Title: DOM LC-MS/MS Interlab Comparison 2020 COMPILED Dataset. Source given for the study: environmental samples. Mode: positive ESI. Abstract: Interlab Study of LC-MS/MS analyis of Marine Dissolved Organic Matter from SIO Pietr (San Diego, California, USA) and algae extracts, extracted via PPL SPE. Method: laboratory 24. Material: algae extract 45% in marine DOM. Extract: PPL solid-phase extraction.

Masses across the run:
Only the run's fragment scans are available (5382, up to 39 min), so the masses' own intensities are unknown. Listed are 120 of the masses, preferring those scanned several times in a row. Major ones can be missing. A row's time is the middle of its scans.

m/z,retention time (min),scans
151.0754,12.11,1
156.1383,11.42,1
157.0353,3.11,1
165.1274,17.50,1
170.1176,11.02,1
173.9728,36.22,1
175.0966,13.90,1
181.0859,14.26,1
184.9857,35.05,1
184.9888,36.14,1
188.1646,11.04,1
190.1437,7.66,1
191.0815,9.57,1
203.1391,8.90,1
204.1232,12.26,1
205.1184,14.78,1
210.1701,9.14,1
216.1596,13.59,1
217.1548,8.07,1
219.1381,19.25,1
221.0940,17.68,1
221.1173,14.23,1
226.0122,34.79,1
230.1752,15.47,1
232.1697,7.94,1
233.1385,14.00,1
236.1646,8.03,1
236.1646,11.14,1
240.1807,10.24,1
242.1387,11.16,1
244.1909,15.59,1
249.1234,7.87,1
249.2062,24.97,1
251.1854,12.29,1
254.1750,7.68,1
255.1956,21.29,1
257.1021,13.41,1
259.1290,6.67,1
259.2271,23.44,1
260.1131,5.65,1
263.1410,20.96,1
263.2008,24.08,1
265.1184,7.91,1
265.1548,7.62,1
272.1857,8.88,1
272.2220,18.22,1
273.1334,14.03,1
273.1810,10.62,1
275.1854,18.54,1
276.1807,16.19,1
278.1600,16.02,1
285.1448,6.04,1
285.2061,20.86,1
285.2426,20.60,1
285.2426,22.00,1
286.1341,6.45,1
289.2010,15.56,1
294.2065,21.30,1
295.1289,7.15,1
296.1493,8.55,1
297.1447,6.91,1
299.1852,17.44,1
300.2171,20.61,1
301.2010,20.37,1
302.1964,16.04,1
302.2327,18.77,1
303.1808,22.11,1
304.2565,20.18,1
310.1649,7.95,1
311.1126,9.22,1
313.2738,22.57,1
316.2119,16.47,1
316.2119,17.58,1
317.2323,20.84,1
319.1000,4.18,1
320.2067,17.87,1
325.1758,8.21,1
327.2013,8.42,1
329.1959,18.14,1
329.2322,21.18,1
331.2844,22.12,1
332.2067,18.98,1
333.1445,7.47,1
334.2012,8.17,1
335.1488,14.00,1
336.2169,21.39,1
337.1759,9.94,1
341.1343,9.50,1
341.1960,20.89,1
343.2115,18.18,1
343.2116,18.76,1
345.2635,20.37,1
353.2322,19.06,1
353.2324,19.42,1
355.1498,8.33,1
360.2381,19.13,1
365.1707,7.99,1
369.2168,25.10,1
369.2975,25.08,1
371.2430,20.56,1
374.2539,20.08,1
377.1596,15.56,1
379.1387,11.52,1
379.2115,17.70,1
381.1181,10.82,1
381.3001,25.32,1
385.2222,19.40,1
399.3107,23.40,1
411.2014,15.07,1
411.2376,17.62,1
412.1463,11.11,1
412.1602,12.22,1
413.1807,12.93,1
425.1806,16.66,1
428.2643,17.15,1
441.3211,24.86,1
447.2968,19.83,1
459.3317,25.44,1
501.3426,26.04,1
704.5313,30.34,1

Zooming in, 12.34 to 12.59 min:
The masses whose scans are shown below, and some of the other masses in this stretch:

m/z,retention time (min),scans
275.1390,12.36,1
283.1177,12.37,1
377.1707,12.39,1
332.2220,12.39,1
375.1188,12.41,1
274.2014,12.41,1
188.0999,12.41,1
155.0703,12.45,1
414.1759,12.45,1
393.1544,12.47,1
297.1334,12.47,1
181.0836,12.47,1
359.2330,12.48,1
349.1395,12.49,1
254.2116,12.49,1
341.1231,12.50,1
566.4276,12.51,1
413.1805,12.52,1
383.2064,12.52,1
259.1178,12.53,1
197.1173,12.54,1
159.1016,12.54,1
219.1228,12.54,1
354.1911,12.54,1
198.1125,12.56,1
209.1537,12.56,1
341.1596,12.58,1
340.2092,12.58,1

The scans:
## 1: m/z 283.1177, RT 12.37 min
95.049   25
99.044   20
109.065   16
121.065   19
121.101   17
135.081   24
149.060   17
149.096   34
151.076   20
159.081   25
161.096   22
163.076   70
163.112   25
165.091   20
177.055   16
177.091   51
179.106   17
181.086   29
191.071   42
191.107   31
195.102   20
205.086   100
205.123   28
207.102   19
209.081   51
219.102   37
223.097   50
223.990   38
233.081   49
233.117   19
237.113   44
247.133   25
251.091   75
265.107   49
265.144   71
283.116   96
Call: Mass differences fit H2O to 265.107, CH4O to 251.091, CH2O2 to 237.113, C2H4O2 to 223.097. Fragments with one fitting formula: 165.091 C10H13O2+, 163.112 C11H15O+, 151.076 C9H11O2+, 149.096 C10H13O+, 135.081 C9H11O+, 121.101 C9H13+, 121.065 C8H9O+, 109.065 C7H9O+, 99.044 C5H7O2+, 95.049 C6H7O+.

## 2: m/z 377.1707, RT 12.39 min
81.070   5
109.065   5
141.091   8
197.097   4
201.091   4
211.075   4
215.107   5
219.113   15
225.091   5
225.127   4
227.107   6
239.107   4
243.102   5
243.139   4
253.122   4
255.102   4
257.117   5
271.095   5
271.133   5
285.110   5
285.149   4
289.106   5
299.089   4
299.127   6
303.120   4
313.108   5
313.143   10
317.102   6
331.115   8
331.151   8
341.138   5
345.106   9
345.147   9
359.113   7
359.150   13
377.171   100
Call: Fragments with one fitting formula: 141.091 C8H13O2+, 109.065 C7H9O+, 81.070 C6H9+.

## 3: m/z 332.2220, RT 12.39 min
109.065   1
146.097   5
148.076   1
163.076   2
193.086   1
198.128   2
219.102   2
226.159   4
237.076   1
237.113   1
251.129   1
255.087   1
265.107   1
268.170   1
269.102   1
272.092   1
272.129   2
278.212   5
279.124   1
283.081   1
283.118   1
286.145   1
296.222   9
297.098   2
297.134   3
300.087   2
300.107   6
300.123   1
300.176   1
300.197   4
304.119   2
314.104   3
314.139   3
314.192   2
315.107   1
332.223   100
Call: Tentative composition C20H30NO3+.

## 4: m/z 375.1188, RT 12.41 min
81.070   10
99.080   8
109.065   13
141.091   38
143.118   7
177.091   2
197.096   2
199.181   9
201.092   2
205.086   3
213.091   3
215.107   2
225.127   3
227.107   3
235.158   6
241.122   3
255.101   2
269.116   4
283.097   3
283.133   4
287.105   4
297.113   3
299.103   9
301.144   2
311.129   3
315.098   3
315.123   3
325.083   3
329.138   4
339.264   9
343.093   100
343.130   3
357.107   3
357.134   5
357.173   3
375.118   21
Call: Ranked ion formulas (unconfirmed): C18H19N2O7+ 0.81. If right, neutral C18H18N2O7, [M+H]+. If C18H19N2O7+: peaks explained: 343.093 C17H15N2O6+, 299.103 C16H15N2O4+, 141.091 C8H13O2+, 109.065 C7H9O+, 99.080 C6H11O+, 81.070 C6H9+. Mass differences fit CH4O to 343.093.

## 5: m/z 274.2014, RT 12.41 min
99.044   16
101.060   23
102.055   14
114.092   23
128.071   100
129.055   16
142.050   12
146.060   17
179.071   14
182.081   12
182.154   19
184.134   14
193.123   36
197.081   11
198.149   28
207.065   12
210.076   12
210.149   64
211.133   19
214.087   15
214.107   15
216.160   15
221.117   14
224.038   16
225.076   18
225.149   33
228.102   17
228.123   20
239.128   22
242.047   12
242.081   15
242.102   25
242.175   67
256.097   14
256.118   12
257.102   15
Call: Tentative composition C14H28NO4+. (p = 0.64).
Fragment ions:
- 99.044 C5H7O2+
- 101.060 C5H9O2+
- 102.055 C4H8NO2+
- 114.092 C6H12NO+
- 128.071 C6H10NO2+
- 129.055 C6H9O3+
- 142.050 C6H8NO3+
- 182.154 C11H20NO+ (C3H8O3 lost)
- 184.134 C10H18NO2+ (C4H10O2 lost)
- 193.123 C12H17O2+
- 198.149 C11H20NO2+ (C3H8O2 lost)
- 210.149 C12H20NO2+
- 211.133 C12H19O3+
- 216.160 C11H22NO3+ (C3H6O lost)
- 225.149 C13H21O3+
- 242.175 C13H24NO3+ (CH4O lost)

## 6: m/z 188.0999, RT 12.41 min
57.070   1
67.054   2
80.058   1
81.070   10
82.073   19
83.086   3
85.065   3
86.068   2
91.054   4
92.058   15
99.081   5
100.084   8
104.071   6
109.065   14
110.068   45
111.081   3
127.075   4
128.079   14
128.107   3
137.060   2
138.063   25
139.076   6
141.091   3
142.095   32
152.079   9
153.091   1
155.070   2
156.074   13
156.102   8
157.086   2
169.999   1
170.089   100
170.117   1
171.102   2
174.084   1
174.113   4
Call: The ion is C9H15O4+. The selected precursor is its M+1 isotope peak.

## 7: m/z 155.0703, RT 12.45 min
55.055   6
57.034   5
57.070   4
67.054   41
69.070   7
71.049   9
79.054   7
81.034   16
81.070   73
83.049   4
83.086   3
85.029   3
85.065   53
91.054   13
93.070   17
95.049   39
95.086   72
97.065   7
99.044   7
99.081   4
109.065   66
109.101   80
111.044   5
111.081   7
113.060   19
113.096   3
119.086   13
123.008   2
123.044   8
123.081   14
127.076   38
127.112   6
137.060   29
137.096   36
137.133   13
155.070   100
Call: C8H11O3+; most likely C8H10O3 as [M+H]+. No structure assigned. (p = 0.76).
Fragment ions:
- 55.055 C4H7+
- 57.034 C3H5O+ (C5H6O2 lost)
- 57.070 C4H9+ (C4H2O3 lost)
- 67.054 C5H7+ (C3H4O3 lost)
- 69.070 C5H9+ (C3H2O3 lost)
- 71.049 C4H7O+ (C4H4O2 lost)
- 79.054 C6H7+ (C2H4O3 lost)
- 81.034 C5H5O+ (C3H6O2 lost)
- 81.070 C6H9+ (C2H2O3 lost)
- 83.049 C5H7O+ (C3H4O2 lost)
- 85.029 C4H5O2+ (C4H6O lost)
- 85.065 C5H9O+ (C3H2O2 lost)
- 91.054 C7H7+ (CH2O2 + H2O lost)
- 93.070 C7H9+ (CH2O3 lost)
- 95.049 C6H7O+ (C2H4O2 lost)
- 97.065 C6H9O+ (C2H2O2 lost)
- 99.044 C5H7O2+ (C3H4O lost)
- 99.081 C6H11O+ (C2O2 lost)
- 109.065 C7H9O+ (CH2O2 lost)
- 111.044 C6H7O2+ (C2H4O lost)
- 111.081 C7H11O+ (CO2 lost)
- 113.060 C6H9O2+ (C2H2O lost)
- 123.044 C7H7O2+ (CH4O lost)
- 127.076 C7H11O2+ (CO lost)
- 137.060 C8H9O2+ (H2O lost)
- 155.070 C8H11O3+ (precursor)

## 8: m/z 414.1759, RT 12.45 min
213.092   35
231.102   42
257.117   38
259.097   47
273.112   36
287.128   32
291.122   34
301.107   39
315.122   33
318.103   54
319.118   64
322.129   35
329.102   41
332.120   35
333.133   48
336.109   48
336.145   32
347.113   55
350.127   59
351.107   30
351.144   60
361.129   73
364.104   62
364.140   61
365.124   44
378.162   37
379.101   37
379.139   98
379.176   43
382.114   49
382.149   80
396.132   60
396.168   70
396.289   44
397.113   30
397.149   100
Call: Tentative composition C19H28NO9+. (p = 0.81).
Fragment ions:
- 213.092 C14H13O2+
- 231.102 C14H15O3+
- 257.117 C16H17O3+
- 273.112 C16H17O4+
- 287.128 C17H19O4+
- 291.122 C16H19O5+
- 301.107 C17H17O5+
- 319.118 C17H19O6+
- 322.129 C16H20NO6+ (C3H8O3 lost)
- 329.102 C18H17O6+
- 333.133 C18H21O6+
- 336.145 C17H22NO6+ (C2H6O3 lost)
- 347.113 C18H19O7+
- 351.107 C17H19O8+
- 351.144 C18H23O7+ (CH5NO2 lost)
- 361.129 C19H21O7+ (2 H2O + NH3 lost)
- 364.140 C18H22NO7+
- 365.124 C18H21O8+
- 379.139 C19H23O8+ (H2O + NH3 lost)
- 382.149 C18H24NO8+ (CH4O lost)
- 397.149 C19H25O9+ (NH3 lost)

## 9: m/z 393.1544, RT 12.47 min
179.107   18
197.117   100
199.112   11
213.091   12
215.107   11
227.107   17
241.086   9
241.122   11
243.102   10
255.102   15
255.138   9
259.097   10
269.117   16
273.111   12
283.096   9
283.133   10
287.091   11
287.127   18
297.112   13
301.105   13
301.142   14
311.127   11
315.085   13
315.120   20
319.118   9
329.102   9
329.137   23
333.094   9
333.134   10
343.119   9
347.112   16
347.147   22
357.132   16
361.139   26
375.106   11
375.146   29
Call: C20H25O8+; most likely C20H24O8 as [M+H]+. No structure assigned. (p = 0.83).
Fragment ions:
- 179.107 C11H15O2+
- 197.117 C11H17O3+
- 199.112 C14H15O+
- 213.091 C14H13O2+
- 215.107 C14H15O2+
- 227.107 C15H15O2+
- 241.086 C15H13O3+
- 241.122 C16H17O2+
- 243.102 C15H15O3+
- 255.102 C16H15O3+
- 255.138 C17H19O2+
- 259.097 C15H15O4+
- 269.117 C17H17O3+
- 283.096 C17H15O4+
- 283.133 C18H19O3+
- 287.127 C17H19O4+
- 297.112 C18H17O4+
- 311.127 C19H19O4+
- 319.118 C17H19O6+ (C3H6O2 lost)
- 329.102 C18H17O6+
- 333.134 C18H21O6+ (C2H4O2 lost)

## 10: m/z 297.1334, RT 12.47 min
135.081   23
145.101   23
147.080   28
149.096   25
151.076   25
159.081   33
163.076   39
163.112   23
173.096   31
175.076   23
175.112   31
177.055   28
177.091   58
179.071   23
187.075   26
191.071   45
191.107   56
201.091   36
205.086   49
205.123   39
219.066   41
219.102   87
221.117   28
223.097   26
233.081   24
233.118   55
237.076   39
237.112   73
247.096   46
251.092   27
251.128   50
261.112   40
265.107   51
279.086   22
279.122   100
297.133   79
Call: C15H21O6+; most likely C15H20O6 as [M+H]+. No structure assigned. (p = 0.77).
Fragment ions:
- 135.081 C9H11O+
- 145.101 C11H13+
- 147.080 C10H11O+
- 149.096 C10H13O+
- 151.076 C9H11O2+
- 159.081 C11H11O+
- 163.076 C10H11O2+
- 163.112 C11H15O+
- 173.096 C12H13O+
- 175.076 C11H11O2+
- 175.112 C12H15O+
- 177.055 C10H9O3+
- 177.091 C11H13O2+
- 179.071 C10H11O3+
- 187.075 C12H11O2+
- 191.071 C11H11O3+
- 191.107 C12H15O2+
- 201.091 C13H13O2+
- 205.086 C12H13O3+ (C3H8O3 lost)
- 205.123 C13H17O2+ (C2H4O4 lost)
- 219.066 C12H11O4+
- 219.102 C13H15O3+ (C2H6O3 lost)
- 221.117 C13H17O3+ (C2H4O3 lost)
- 223.097 C12H15O4+ (C3H6O2 lost)
- 233.081 C13H13O4+
- 233.118 C14H17O3+ (CH2O2 + H2O lost)
- 237.076 C12H13O5+ (C3H8O lost)
- 237.112 C13H17O4+ (C2H4O2 lost)
- 247.096 C14H15O4+
- 251.092 C13H15O5+ (C2H6O lost)
- 251.128 C14H19O4+ (CH2O2 lost)
- 261.112 C15H17O4+ (2 H2O lost)
- 265.107 C14H17O5+ (CH4O lost)
- 279.122 C15H19O5+ (H2O lost)
- 297.133 C15H21O6+ (precursor)

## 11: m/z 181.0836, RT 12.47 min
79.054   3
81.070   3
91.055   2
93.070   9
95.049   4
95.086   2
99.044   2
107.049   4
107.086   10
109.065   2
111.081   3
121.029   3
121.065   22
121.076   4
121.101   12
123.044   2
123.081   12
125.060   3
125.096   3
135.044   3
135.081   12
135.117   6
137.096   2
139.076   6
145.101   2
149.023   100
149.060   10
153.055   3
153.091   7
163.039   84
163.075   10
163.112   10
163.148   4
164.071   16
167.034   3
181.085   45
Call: Tentative composition C8H14NaO3+. The call may need more than this one scan. Some main peaks are unassigned, so the spectrum may be mixed.

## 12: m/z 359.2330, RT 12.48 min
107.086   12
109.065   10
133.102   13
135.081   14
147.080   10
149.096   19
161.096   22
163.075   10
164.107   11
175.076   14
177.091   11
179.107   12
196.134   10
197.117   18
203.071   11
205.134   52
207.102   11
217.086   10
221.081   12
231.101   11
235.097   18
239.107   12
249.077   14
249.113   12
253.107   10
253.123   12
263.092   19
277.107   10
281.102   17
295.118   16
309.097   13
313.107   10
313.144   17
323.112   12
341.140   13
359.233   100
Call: The ion is C21H31N2O3+. This scan alone may not settle the call. (p = 0.91).
Fragment ions:
- 107.086 C8H11+
- 109.065 C7H9O+
- 133.102 C10H13+
- 135.081 C9H11O+
- 147.080 C10H11O+
- 149.096 C10H13O+
- 161.096 C11H13O+
- 163.075 C10H11O2+
- 164.107 C10H14NO+
- 175.076 C11H11O2+
- 177.091 C11H13O2+
- 179.107 C11H15O2+
- 196.134 C11H18NO2+
- 197.117 C11H17O3+
- 203.071 C12H11O3+
- 205.134 C12H17N2O+
- 207.102 C12H15O3+
- 217.086 C13H13O3+
- 231.101 C14H15O3+
- 359.233 C21H31N2O3+ (precursor)

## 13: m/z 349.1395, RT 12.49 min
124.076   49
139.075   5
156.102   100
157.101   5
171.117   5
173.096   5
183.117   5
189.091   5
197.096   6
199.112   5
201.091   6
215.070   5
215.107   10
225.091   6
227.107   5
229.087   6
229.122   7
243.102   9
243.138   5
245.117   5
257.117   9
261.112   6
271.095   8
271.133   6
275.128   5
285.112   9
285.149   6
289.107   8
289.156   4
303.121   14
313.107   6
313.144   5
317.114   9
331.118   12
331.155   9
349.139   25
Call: C17H21N2O6+; most likely C17H20N2O6 as [M+H]+. No structure assigned. (p = 0.86).
Fragment ions:
- 124.076 C7H10NO+
- 139.075 C8H11O2+
- 156.102 C8H14NO2+
- 157.101 C12H13+
- 171.117 C13H15+
- 173.096 C12H13O+
- 183.117 C14H15+
- 189.091 C12H13O2+
- 197.096 C14H13O+
- 199.112 C14H15O+
- 201.091 C13H13O2+
- 215.070 C13H11O3+
- 215.107 C14H15O2+
- 225.091 C15H13O2+
- 227.107 C15H15O2+
- 229.087 C14H13O3+
- 229.122 C15H17O2+
- 243.102 C15H15O3+
- 243.138 C16H19O2+
- 245.117 C15H17O3+
- 257.117 C16H17O3+ (CH4N2O3 lost)
- 261.112 C15H17O4+ (C2H4N2O2 lost)
- 275.128 C16H19O4+ (CH2N2O2 lost)
- 289.107 C16H17O5+ (CH4N2O lost)
- 317.114 C16H17N2O5+ (CH4O lost)
- 349.139 C17H21N2O6+ (precursor)

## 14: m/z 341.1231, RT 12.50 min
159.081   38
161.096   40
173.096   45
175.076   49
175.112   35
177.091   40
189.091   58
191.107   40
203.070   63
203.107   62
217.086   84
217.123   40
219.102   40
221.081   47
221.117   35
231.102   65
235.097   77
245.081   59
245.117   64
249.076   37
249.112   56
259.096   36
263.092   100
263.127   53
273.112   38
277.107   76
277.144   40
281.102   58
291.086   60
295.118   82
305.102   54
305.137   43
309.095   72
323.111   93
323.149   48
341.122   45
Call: C16H21O8+; most likely C16H20O8 as [M+H]+. No structure assigned. (p = 0.86).
Fragment ions:
- 159.081 C11H11O+
- 161.096 C11H13O+
- 173.096 C12H13O+
- 175.076 C11H11O2+
- 175.112 C12H15O+
- 177.091 C11H13O2+
- 189.091 C12H13O2+
- 191.107 C12H15O2+
- 203.070 C12H11O3+
- 203.107 C13H15O2+
- 217.086 C13H13O3+
- 217.123 C14H17O2+
- 219.102 C13H15O3+
- 221.081 C12H13O4+
- 221.117 C13H17O3+
- 231.102 C14H15O3+
- 235.097 C13H15O4+
- 245.081 C14H13O4+
- 245.117 C15H17O3+ (CH4O5 lost)
- 249.076 C13H13O5+ (C3H8O3 lost)
- 249.112 C14H17O4+ (C2H4O4 lost)
- 259.096 C15H15O4+
- 263.092 C14H15O5+ (C2H6O3 lost)
- 263.127 C15H19O4+ (CH2O4 lost)
- 277.107 C15H17O5+ (CH2O2 + H2O lost)
- 281.102 C14H17O6+ (C2H4O2 lost)
- 291.086 C15H15O6+
- 295.118 C15H19O6+ (CH2O2 lost)
- 305.102 C16H17O6+ (2 H2O lost)
- 341.122 C16H21O8+ (precursor)

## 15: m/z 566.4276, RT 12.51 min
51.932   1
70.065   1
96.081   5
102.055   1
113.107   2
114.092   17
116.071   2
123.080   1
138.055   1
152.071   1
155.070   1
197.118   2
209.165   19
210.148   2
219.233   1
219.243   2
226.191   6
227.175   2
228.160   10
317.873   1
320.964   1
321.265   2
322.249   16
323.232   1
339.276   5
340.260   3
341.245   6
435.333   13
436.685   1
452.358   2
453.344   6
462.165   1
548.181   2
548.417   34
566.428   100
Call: [M+H]+ of C30H55N5O5; best candidate, uncertain: O=C1CCCCCNC(=O)CCCCCNC(=O)CCCCCNC(=O)CCCCCNC(=O)CCCCCN1. (p = 0.57).
Fragment ions:
- 96.081 C6H10N+
- 113.107 C6H13N2+
- 114.092 C6H12NO+
- 116.071 C5H10NO2+
- 155.070 C8H11O3+
- 197.118 C11H17O3+
- 209.165 C12H21N2O+
- 210.148 C12H20NO2+
- 226.191 C12H24N3O+
- 227.175 C12H23N2O2+
- 228.160 C12H22NO3+
- 322.249 C18H32N3O2+
- 323.232 C18H31N2O3+
- 339.276 C18H35N4O2+
- 340.260 C18H34N3O3+
- 341.245 C18H33N2O4+
- 435.333 C24H43N4O3+
- 453.344 C24H45N4O4+
- 548.417 C30H54N5O4+ (H2O lost)
- 566.428 C30H56N5O5+ (precursor)
Structure candidates for C30H55N5O5 [M+H]+, most likely first:
- O=C1CCCCCNC(=O)CCCCCNC(=O)CCCCCNC(=O)CCCCCNC(=O)CCCCCN1, p=57%
- something else, p=43%

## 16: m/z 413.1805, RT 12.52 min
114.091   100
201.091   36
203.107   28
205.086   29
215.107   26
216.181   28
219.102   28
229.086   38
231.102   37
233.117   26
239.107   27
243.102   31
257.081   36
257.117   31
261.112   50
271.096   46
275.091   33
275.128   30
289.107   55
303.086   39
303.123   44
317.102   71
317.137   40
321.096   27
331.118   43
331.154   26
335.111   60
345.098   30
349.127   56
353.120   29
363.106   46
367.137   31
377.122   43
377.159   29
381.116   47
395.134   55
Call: C20H29O9+; most likely C20H28O9 as [M+H]+. No structure assigned.

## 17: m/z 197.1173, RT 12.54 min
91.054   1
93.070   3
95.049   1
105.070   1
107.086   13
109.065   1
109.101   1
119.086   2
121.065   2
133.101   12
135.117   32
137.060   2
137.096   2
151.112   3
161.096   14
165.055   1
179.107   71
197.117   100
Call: [M+H]+ of Loliolide (C11H16O3); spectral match. CC1(C)CC(O)CC2(C)OC(=O)C=C12.
Fragment ions:
- 91.054 C7H7+
- 93.070 C7H9+
- 95.049 C6H7O+
- 105.070 C8H9+ (C3H8O3 lost)
- 107.086 C8H11+ (C3H6O3 lost)
- 109.065 C7H9O+ (C4H8O2 lost)
- 109.101 C8H13+ (C3H4O3 lost)
- 119.086 C9H11+ (C2H6O3 lost)
- 121.065 C8H9O+ (C3H8O2 lost)
- 133.101 C10H13+ (CH2O2 + H2O lost)
- 135.117 C10H15+ (CH2O3 lost)
- 137.060 C8H9O2+ (C3H8O lost)
- 137.096 C9H13O+ (C2H4O2 lost)
- 151.112 C10H15O+ (CH2O2 lost)
- 161.096 C11H13O+ (2 H2O lost)
- 179.107 C11H15O2+ (H2O lost)
- 197.117 C11H17O3+ (precursor)

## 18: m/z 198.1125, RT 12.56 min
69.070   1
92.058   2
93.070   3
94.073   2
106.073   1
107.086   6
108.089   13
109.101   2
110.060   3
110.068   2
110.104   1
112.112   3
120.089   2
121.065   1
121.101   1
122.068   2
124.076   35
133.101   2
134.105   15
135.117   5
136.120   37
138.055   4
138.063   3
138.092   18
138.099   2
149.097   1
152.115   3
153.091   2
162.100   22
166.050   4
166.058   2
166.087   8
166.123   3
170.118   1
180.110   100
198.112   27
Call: Mass differences fit C2H4O2 to 138.092. Fragments with one fitting formula: 166.087 C9H12NO2+, 138.092 C8H12NO+, 124.076 C7H10NO+, 107.086 C8H11+.

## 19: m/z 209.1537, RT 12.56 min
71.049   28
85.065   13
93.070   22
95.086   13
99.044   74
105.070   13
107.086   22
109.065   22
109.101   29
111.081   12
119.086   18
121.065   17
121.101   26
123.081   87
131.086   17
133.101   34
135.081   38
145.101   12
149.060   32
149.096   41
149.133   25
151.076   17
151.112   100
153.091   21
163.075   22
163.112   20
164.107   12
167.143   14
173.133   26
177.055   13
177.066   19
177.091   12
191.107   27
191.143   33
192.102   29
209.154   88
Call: The ion is C13H21O2+. (p = 1.00).
Fragment ions:
- 71.049 C4H7O+
- 85.065 C5H9O+
- 93.070 C7H9+
- 95.086 C7H11+
- 99.044 C5H7O2+
- 105.070 C8H9+
- 107.086 C8H11+
- 109.065 C7H9O+
- 109.101 C8H13+
- 111.081 C7H11O+ (C6H10O lost)
- 119.086 C9H11+ (C4H10O2 lost)
- 121.065 C8H9O+ (C5H12O lost)
- 121.101 C9H13+ (C4H8O2 lost)
- 123.081 C8H11O+ (C5H10O lost)
- 131.086 C10H11+
- 133.101 C10H13+ (C3H8O2 lost)
- 135.081 C9H11O+ (C4H10O lost)
- 145.101 C11H13+
- 149.096 C10H13O+ (C3H8O lost)
- 149.133 C11H17+ (C2H4O2 lost)
- 151.076 C9H11O2+ (C4H10 lost)
- 151.112 C10H15O+ (C3H6O lost)
- 153.091 C9H13O2+ (C4H8 lost)
- 163.112 C11H15O+ (C2H6O lost)
- 167.143 C11H19O+ (C2H2O lost)
- 173.133 C13H17+ (2 H2O lost)
- 191.143 C13H19O+ (H2O lost)
- 209.154 C13H21O2+ (precursor)

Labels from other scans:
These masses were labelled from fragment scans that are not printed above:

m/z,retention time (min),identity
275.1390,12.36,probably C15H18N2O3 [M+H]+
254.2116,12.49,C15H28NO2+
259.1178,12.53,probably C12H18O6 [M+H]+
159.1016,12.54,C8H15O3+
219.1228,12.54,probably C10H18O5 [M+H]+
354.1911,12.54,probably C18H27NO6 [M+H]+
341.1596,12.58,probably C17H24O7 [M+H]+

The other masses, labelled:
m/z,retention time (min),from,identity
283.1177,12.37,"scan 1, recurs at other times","unknown (perhaps background, or a peak's tail)"
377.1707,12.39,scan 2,unknown
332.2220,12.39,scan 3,tentatively C20H30NO3+
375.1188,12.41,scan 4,unknown
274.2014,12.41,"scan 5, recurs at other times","tentatively C14H28NO4+ (perhaps background, or a peak's tail)"
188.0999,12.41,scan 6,perhaps an isotope peak of C9H15O4+
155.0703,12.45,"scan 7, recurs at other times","probably C8H10O3 [M+H]+ (perhaps background, or a peak's tail)"
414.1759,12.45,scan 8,tentatively C19H28NO9+
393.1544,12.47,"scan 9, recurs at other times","probably C20H24O8 [M+H]+ (perhaps background, or a peak's tail)"
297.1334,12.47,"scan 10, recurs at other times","probably C15H20O6 [M+H]+ (perhaps background, or a peak's tail)"
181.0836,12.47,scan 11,tentatively C8H14NaO3+ (the spectrum may be mixed)
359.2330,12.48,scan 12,probably C21H31N2O3+
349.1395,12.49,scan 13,probably C17H20N2O6 [M+H]+
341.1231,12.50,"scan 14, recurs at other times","probably C16H20O8 [M+H]+ (perhaps background, or a peak's tail)"
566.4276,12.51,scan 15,"tentatively O=C1CCCCCNC(=O)CCCCCNC(=O)CCCCCNC(=O)CCCCCNC(=O)CCCCCN1, C30H55N5O5 [M+H]+, usually a lab contaminant"
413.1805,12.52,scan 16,probably C20H28O9 [M+H]+
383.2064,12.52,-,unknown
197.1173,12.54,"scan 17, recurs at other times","putatively Loliolide, C11H16O3 [M+H]+ (perhaps background, or a peak's tail)"
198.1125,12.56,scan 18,unknown
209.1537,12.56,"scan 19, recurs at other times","C13H21O2+ (perhaps background, or a peak's tail)"
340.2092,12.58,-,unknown